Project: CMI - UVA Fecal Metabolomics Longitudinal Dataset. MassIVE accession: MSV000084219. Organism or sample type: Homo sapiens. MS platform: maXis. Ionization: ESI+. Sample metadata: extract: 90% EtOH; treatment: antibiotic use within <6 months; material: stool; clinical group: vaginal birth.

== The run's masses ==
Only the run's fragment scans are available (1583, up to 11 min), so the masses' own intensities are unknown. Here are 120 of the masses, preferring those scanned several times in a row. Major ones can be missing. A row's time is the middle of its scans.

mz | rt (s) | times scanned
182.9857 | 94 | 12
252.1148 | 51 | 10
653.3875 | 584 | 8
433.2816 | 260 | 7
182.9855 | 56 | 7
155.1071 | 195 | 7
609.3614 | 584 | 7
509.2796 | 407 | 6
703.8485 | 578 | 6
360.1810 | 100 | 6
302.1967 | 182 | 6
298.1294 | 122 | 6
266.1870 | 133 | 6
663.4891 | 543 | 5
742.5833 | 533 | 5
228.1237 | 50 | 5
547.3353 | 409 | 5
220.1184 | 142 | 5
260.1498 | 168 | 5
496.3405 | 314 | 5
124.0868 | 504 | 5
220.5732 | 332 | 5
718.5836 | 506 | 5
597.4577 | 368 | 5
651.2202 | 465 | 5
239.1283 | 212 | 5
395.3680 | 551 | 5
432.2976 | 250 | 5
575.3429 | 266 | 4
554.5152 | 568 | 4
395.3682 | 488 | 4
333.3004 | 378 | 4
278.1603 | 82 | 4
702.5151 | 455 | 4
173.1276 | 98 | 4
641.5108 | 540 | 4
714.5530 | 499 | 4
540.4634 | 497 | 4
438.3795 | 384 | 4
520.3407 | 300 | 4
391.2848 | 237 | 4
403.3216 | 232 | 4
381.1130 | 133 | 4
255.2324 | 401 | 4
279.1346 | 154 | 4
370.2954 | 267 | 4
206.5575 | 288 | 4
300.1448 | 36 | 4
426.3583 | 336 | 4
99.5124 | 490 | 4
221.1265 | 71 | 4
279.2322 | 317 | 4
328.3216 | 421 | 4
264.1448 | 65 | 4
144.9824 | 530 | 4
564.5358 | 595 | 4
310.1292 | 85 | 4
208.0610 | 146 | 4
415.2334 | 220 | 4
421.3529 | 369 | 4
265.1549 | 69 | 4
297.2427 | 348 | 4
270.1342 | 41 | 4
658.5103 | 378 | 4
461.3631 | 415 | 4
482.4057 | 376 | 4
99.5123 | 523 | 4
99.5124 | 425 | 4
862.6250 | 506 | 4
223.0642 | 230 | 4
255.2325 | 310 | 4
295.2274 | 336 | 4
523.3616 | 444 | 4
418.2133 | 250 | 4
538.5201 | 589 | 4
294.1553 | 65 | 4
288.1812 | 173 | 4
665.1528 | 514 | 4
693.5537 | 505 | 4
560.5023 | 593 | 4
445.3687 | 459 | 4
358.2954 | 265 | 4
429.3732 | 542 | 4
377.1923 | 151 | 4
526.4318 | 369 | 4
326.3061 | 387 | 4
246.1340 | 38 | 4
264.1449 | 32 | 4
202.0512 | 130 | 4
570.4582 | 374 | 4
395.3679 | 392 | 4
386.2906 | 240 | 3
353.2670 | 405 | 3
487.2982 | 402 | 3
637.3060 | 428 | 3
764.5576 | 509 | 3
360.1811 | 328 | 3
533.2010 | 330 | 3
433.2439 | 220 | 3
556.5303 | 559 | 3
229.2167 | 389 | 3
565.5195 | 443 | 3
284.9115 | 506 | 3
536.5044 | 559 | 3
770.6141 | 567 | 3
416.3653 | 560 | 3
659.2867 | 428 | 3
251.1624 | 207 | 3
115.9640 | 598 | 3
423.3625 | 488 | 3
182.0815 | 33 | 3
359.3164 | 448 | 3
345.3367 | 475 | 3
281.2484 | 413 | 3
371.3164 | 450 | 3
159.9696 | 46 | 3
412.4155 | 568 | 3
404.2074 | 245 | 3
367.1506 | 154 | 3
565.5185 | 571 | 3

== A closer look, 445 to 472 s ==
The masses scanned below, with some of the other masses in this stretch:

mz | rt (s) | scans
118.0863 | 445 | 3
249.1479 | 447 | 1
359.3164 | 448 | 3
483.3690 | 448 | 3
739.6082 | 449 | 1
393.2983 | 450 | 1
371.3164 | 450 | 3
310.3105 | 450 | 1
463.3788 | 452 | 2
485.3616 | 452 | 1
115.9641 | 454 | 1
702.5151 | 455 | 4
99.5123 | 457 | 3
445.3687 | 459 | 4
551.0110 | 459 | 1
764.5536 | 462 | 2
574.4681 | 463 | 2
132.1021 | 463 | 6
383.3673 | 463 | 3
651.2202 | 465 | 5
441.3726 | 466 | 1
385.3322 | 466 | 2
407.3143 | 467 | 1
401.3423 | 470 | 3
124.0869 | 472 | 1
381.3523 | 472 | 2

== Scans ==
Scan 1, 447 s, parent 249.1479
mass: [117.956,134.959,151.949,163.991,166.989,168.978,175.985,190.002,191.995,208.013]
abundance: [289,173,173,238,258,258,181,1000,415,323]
Best ion formula, uncertain: C15H21O3+. A better scan would help confirm this. Much of the strong signal is not assigned to this ion.

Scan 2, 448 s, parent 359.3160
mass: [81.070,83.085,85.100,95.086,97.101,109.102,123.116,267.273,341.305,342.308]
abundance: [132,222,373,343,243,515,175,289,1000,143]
Tentatively the lipid MG 18:0 (C21H42O4, [M+H]+). A better scan would help confirm this. Estimated probability 0.51.
Peak formulas, by exact mass: 341.305: C21H41O3+ loss of H2O; 123.116: C9H15+; 109.102: C8H13+; 97.101: C7H13+; 95.086: C7H11+; 85.100: C6H13+; 83.085: C6H11+; 81.070: C6H9+

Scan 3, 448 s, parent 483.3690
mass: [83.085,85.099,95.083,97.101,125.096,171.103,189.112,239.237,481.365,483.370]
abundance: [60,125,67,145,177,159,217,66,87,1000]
Low-mass fragments fit 125.096 C8H13O+, 97.101 C7H13+. No formula scored well. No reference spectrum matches.

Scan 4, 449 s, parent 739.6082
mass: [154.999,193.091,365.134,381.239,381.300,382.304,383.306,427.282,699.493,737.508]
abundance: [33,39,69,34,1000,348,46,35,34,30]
Appears at about the same time as scan 2, and together they fit one molecule, C21H42O4, as [M+H]+ there and [2M+Na]+ here. Tentatively the lipid MG 18:0 (C21H42O4, [2M+Na]+). This ion alone may not settle the call. Estimated probability 0.70.
Peak formulas, by exact mass: 381.300: C23H41O4+

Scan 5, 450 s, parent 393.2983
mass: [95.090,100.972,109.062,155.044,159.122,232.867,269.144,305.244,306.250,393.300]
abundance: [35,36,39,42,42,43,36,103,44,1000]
Best ion formula, uncertain: C22H42NaO4+.

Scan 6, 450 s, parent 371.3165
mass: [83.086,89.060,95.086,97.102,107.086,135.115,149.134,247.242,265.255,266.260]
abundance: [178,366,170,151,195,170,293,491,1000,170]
Best ion formula, uncertain: C22H43O4+. A better scan would help confirm this.

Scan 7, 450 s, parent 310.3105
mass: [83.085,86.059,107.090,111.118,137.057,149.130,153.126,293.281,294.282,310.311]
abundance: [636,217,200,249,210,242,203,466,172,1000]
Likely the lipid FA 20:1 amide (C20H39NO, [M+H]+).

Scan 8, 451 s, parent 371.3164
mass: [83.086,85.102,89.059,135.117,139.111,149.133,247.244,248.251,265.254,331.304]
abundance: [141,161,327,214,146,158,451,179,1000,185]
Likely formula C22H42O4 ([M+H]+, ion C22H43O4+). Estimated probability 0.88.
Peak formulas, by exact mass: 265.254: C18H33O+; 149.133: C11H17+; 139.111: C9H15O+; 135.117: C10H15+; 85.102: C6H13+; 83.086: C6H11+

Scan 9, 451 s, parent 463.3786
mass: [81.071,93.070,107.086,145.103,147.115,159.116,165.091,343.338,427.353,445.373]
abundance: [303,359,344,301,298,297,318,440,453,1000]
The ion is C29H51O4+. A better scan would help confirm this.

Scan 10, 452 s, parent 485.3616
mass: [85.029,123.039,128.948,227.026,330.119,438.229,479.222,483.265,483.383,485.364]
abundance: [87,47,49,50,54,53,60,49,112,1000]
Low-mass fragments fit 85.029 C4H5O2+. No formula scored well. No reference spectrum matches.

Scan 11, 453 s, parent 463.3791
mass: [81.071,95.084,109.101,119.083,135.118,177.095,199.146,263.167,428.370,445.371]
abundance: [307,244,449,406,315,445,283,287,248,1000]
Best ion formula, uncertain: C29H51O4+. Much of the strong signal is not assigned to this ion.

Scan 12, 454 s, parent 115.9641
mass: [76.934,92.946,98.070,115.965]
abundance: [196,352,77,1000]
Likely inorganic or metal-containing ion. A better scan would help confirm this. Estimated probability 0.78.

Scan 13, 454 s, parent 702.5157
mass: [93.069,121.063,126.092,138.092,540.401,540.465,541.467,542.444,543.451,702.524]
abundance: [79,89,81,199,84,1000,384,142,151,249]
Low-mass fragments fit 126.092 C7H12NO+. No formula scored well. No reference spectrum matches.

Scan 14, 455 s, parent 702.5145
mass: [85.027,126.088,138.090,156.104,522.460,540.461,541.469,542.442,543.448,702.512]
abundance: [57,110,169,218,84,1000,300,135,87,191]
Mass differences fit C6H10O5 to 540.461. No formula scored well. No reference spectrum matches.

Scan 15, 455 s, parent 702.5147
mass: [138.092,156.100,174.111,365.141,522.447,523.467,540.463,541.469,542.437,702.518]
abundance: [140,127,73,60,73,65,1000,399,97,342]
Tentatively the lipid HexCer 32:2;O4 (C38H71NO10, [M+H]+). Estimated probability 0.56.
Peak formulas, by exact mass: 702.518: precursor; 540.463: C32H62NO5+; 138.092: C8H12NO+

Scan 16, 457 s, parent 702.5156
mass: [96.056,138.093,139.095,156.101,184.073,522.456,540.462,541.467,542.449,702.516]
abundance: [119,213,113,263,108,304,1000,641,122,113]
Mass differences fit C6H10O5 to 540.462. Low-mass fragments fit 96.056 C4H6N3+. No formula scored well. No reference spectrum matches.

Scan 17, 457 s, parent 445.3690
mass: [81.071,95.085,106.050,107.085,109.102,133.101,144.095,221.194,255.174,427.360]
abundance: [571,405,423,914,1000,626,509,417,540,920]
Low-mass fragments fit 133.101 C10H13+, 106.050 C3H8NO3+, 95.085 C7H11+, 81.071 C6H9+. No formula scored well. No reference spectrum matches.

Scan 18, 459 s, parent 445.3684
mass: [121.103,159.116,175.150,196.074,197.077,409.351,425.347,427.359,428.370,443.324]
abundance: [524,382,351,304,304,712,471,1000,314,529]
No formula scored well. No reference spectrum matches.

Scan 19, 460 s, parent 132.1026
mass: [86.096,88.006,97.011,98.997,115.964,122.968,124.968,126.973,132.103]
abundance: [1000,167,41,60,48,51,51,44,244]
Likely formula C6H13NO2 ([M+H]+, ion C6H14NO2+). Estimated probability 0.97. Likely class: Carboxylic acids and derivatives.
Chance of each structure for C6H13NO2 [M+H]+: Leucine, CC(C)CC(N)C(=O)O 13%; Isoleucine, CCC(C)C(N)C(=O)O 6%; Norleucine, CCCCC(N)C(=O)O 4%; other 77%
Peak formulas, by exact mass: 132.103: precursor; 86.096: C5H12N+ loss of CH2O2

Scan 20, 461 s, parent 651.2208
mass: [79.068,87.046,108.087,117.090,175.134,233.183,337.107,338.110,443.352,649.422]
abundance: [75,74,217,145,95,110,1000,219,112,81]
Best ion formula, uncertain: C36H36NaO10+. Estimated probability 0.57.
Peak formulas, by exact mass: 337.107: C20H17O5+; 175.134: C9H19O3+; 117.090: C6H13O2+

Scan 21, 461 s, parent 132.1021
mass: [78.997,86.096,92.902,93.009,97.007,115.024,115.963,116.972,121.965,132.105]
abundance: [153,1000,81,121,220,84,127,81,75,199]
Tentatively Leucine, CC(C)CC(N)C(=O)O or a related isomer (C6H13NO2, [M+H]+). Estimated probability 0.51. Likely class: Carboxylic acids and derivatives.
Peak formulas, by exact mass: 86.096: C5H12N+ loss of CH2O2

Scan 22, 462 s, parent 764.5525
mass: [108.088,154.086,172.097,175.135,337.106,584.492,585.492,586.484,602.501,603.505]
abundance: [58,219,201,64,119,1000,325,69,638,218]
Mass differences fit C6H10O5 to 602.501. Low-mass fragments fit 172.097 C8H14NO3+, 154.086 C8H12NO2+. No formula scored well. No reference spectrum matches.

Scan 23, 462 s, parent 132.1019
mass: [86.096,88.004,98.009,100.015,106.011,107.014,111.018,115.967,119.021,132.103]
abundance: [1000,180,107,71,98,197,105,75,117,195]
Likely formula C6H13NO2 ([M+H]+, ion C6H14NO2+). Estimated probability 0.86. Likely class: Carboxylic acids and derivatives.
Chance of each structure for C6H13NO2 [M+H]+: Leucine, CC(C)CC(N)C(=O)O 29%; Isoleucine, CCC(C)C(N)C(=O)O 4%; other 67%
Peak formulas, by exact mass: 132.103: precursor; 86.096: C5H12N+ loss of CH2O2

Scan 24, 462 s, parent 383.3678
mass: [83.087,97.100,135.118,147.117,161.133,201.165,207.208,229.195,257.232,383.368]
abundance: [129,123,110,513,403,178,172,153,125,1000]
The ion is C28H47+.

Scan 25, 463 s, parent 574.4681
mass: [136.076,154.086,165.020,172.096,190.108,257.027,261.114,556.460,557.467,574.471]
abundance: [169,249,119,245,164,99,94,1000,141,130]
Best ion formula, uncertain: C32H64NO7+. Estimated probability 0.57.
Peak formulas, by exact mass: 574.471: precursor; 556.460: C32H62NO6+ loss of H2O; 190.108: C8H16NO4+; 172.096: C8H14NO3+; 154.086: C8H12NO2+; 136.076: C8H10NO+

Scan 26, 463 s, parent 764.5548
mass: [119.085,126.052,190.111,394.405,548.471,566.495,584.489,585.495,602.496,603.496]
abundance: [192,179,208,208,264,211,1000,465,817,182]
No formula scored well. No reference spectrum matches.

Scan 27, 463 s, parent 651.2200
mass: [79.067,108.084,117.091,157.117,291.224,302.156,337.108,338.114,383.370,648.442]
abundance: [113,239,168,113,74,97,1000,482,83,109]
Best ion formula, uncertain: C36H36NaO10+. A better scan would help confirm this. Estimated probability 0.81.
Peak formulas, by exact mass: 337.108: C20H17O5+; 117.091: C6H13O2+

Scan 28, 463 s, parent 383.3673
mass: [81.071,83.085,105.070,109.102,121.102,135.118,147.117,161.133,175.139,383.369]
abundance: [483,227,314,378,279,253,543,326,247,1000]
Best ion formula, uncertain: C28H47+.

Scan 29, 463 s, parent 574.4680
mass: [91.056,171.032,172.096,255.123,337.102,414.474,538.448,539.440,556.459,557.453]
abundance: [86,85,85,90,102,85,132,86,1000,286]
Mass differences fit 2 H2O to 538.448. Formula candidates: C32H64NO7+, score 0.63. If right, neutral C32H63NO7, [M+H]+. Assuming C32H64NO7+: assigned product ions: 556.459 C32H62NO6+, 538.448 C32H60NO5+, 255.123 C13H19O5+, 172.096 C8H14NO3+. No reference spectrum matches.

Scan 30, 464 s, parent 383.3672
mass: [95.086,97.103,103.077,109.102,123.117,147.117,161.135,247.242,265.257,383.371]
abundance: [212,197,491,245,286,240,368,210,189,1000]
Low-mass fragments fit 147.117 C11H15+, 123.117 C9H15+. No formula scored well. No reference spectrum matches.

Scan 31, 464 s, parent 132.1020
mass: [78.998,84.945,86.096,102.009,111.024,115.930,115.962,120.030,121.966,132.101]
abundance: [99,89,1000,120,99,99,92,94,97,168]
Likely formula C6H13NO2 ([M+H]+, ion C6H14NO2+). Estimated probability 0.91.
Chance of each structure for C6H13NO2 [M+H]+: Leucine, CC(C)CC(N)C(=O)O 13%; Isoleucine, CCC(C)C(N)C(=O)O 5%; other 82%
Peak formulas, by exact mass: 132.101: precursor; 86.096: C5H12N+ loss of CH2O2

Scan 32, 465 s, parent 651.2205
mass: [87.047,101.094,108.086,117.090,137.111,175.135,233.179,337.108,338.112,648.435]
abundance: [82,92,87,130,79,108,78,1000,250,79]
The ion is C36H36NaO10+. Estimated probability 0.96.
Peak formulas, by exact mass: 337.108: C20H17O5+; 117.090: C6H13O2+

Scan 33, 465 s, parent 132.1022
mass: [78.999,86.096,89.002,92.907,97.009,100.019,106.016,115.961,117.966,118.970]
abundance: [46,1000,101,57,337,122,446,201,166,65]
Likely formula C6H13NO2 ([M+H]+, ion C6H14NO2+). Much of the strong signal is not assigned to this ion.

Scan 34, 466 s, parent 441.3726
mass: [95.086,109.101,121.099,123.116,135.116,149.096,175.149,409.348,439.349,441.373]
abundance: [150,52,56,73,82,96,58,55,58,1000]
The ion is C30H49O2+.

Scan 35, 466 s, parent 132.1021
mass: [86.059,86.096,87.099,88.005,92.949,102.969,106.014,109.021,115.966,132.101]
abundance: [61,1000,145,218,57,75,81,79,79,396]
Likely formula C6H13NO2 ([M+H]+, ion C6H14NO2+). Estimated probability 0.93. Likely class: Carboxylic acids and derivatives. A better scan would help confirm this.
Chance of each structure for C6H13NO2 [M+H]+: Leucine, CC(C)CC(N)C(=O)O 47%; Isoleucine, CCC(C)C(N)C(=O)O 6%; other 47%
Peak formulas, by exact mass: 132.101: precursor; 86.096: C5H12N+ loss of CH2O2; 86.059: C4H8NO+ loss of C2H6O

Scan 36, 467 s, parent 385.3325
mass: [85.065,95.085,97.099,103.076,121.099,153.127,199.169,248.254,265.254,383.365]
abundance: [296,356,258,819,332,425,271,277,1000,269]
Likely the lipid MG 20:1 (C23H44O4, [M+H]+).

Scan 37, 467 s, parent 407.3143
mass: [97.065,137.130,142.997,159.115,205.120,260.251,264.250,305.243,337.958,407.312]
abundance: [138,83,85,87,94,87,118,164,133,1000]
Elutes with scan 36, and the two masses fit one molecule, C23H44O4, as [M+H]+ there and [M+Na]+ here. That would make the ion C23H44NaO4+.

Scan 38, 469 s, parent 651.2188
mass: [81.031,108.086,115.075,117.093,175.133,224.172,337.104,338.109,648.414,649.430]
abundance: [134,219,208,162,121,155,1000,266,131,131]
Best ion formula, uncertain: C36H36NaO10+. A better scan would help confirm this. Estimated probability 0.81.
Peak formulas, by exact mass: 337.104: C18H18NaO5+; 175.133: C9H19O3+; 115.075: C6H11O2+; 81.031: C3H6NaO+

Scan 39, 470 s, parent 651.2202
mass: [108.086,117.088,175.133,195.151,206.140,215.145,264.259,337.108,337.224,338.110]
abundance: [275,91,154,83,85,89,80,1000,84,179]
Best ion formula, uncertain: C36H36NaO10+. Estimated probability 0.78.
Peak formulas, by exact mass: 337.108: C20H17O5+; 175.133: C9H19O3+

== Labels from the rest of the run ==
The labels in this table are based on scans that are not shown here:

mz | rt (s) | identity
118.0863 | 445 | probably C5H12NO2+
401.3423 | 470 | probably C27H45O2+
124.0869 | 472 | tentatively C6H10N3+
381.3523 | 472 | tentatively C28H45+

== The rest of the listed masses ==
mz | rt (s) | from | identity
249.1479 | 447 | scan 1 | tentatively C15H21O3+ (the spectrum may be mixed)
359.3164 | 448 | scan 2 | tentatively MG 18:0, C21H42O4 [M+H]+
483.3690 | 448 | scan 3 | unknown
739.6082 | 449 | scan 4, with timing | probably [2M+Na]+ of the molecule that gives 359.3164 (tentatively MG 18:0)
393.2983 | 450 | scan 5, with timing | probably [M+Na]+ of the molecule that gives 371.3164 (C22H42O4)
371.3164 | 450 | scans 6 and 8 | probably C22H42O4 [M+H]+
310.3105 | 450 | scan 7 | likely FA 20:1 amide, C20H39NO [M+H]+
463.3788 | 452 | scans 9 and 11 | probably C29H51O4+
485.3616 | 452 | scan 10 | unknown
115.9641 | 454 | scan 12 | probably an inorganic or metal-containing ion
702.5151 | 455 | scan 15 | tentatively HexCer 32:2;O4, C38H71NO10 [M+H]+
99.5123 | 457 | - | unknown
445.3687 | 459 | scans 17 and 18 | unknown
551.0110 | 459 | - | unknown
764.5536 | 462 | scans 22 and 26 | unknown
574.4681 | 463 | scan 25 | tentatively C32H64NO7+
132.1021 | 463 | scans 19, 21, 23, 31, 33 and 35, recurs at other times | tentatively Leucine or an isomer, C6H13NO2 [M+H]+ (perhaps background, or a peak's tail)
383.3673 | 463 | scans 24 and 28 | probably C28H47+
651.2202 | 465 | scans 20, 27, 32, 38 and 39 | tentatively C36H36NaO10+
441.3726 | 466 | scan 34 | probably C30H49O2+
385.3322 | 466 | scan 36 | likely MG 20:1, C23H44O4 [M+H]+
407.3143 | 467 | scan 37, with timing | probably [M+Na]+ of the molecule that gives 385.3322 (likely MG 20:1)

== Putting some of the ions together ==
- At 448 s, 2 masses probably come from one molecule, tentatively MG 18:0 (C21H42O4): 359.3164 [M+H]+ and 739.6082 [2M+Na]+.
- At 450 s, 2 masses probably come from one molecule, C22H42O4: 371.3164 [M+H]+ and 393.2983 [M+Na]+.
- At 466 s, 2 masses probably come from one molecule, likely MG 20:1 (C23H44O4): 385.3322 [M+H]+ and 407.3143 [M+Na]+.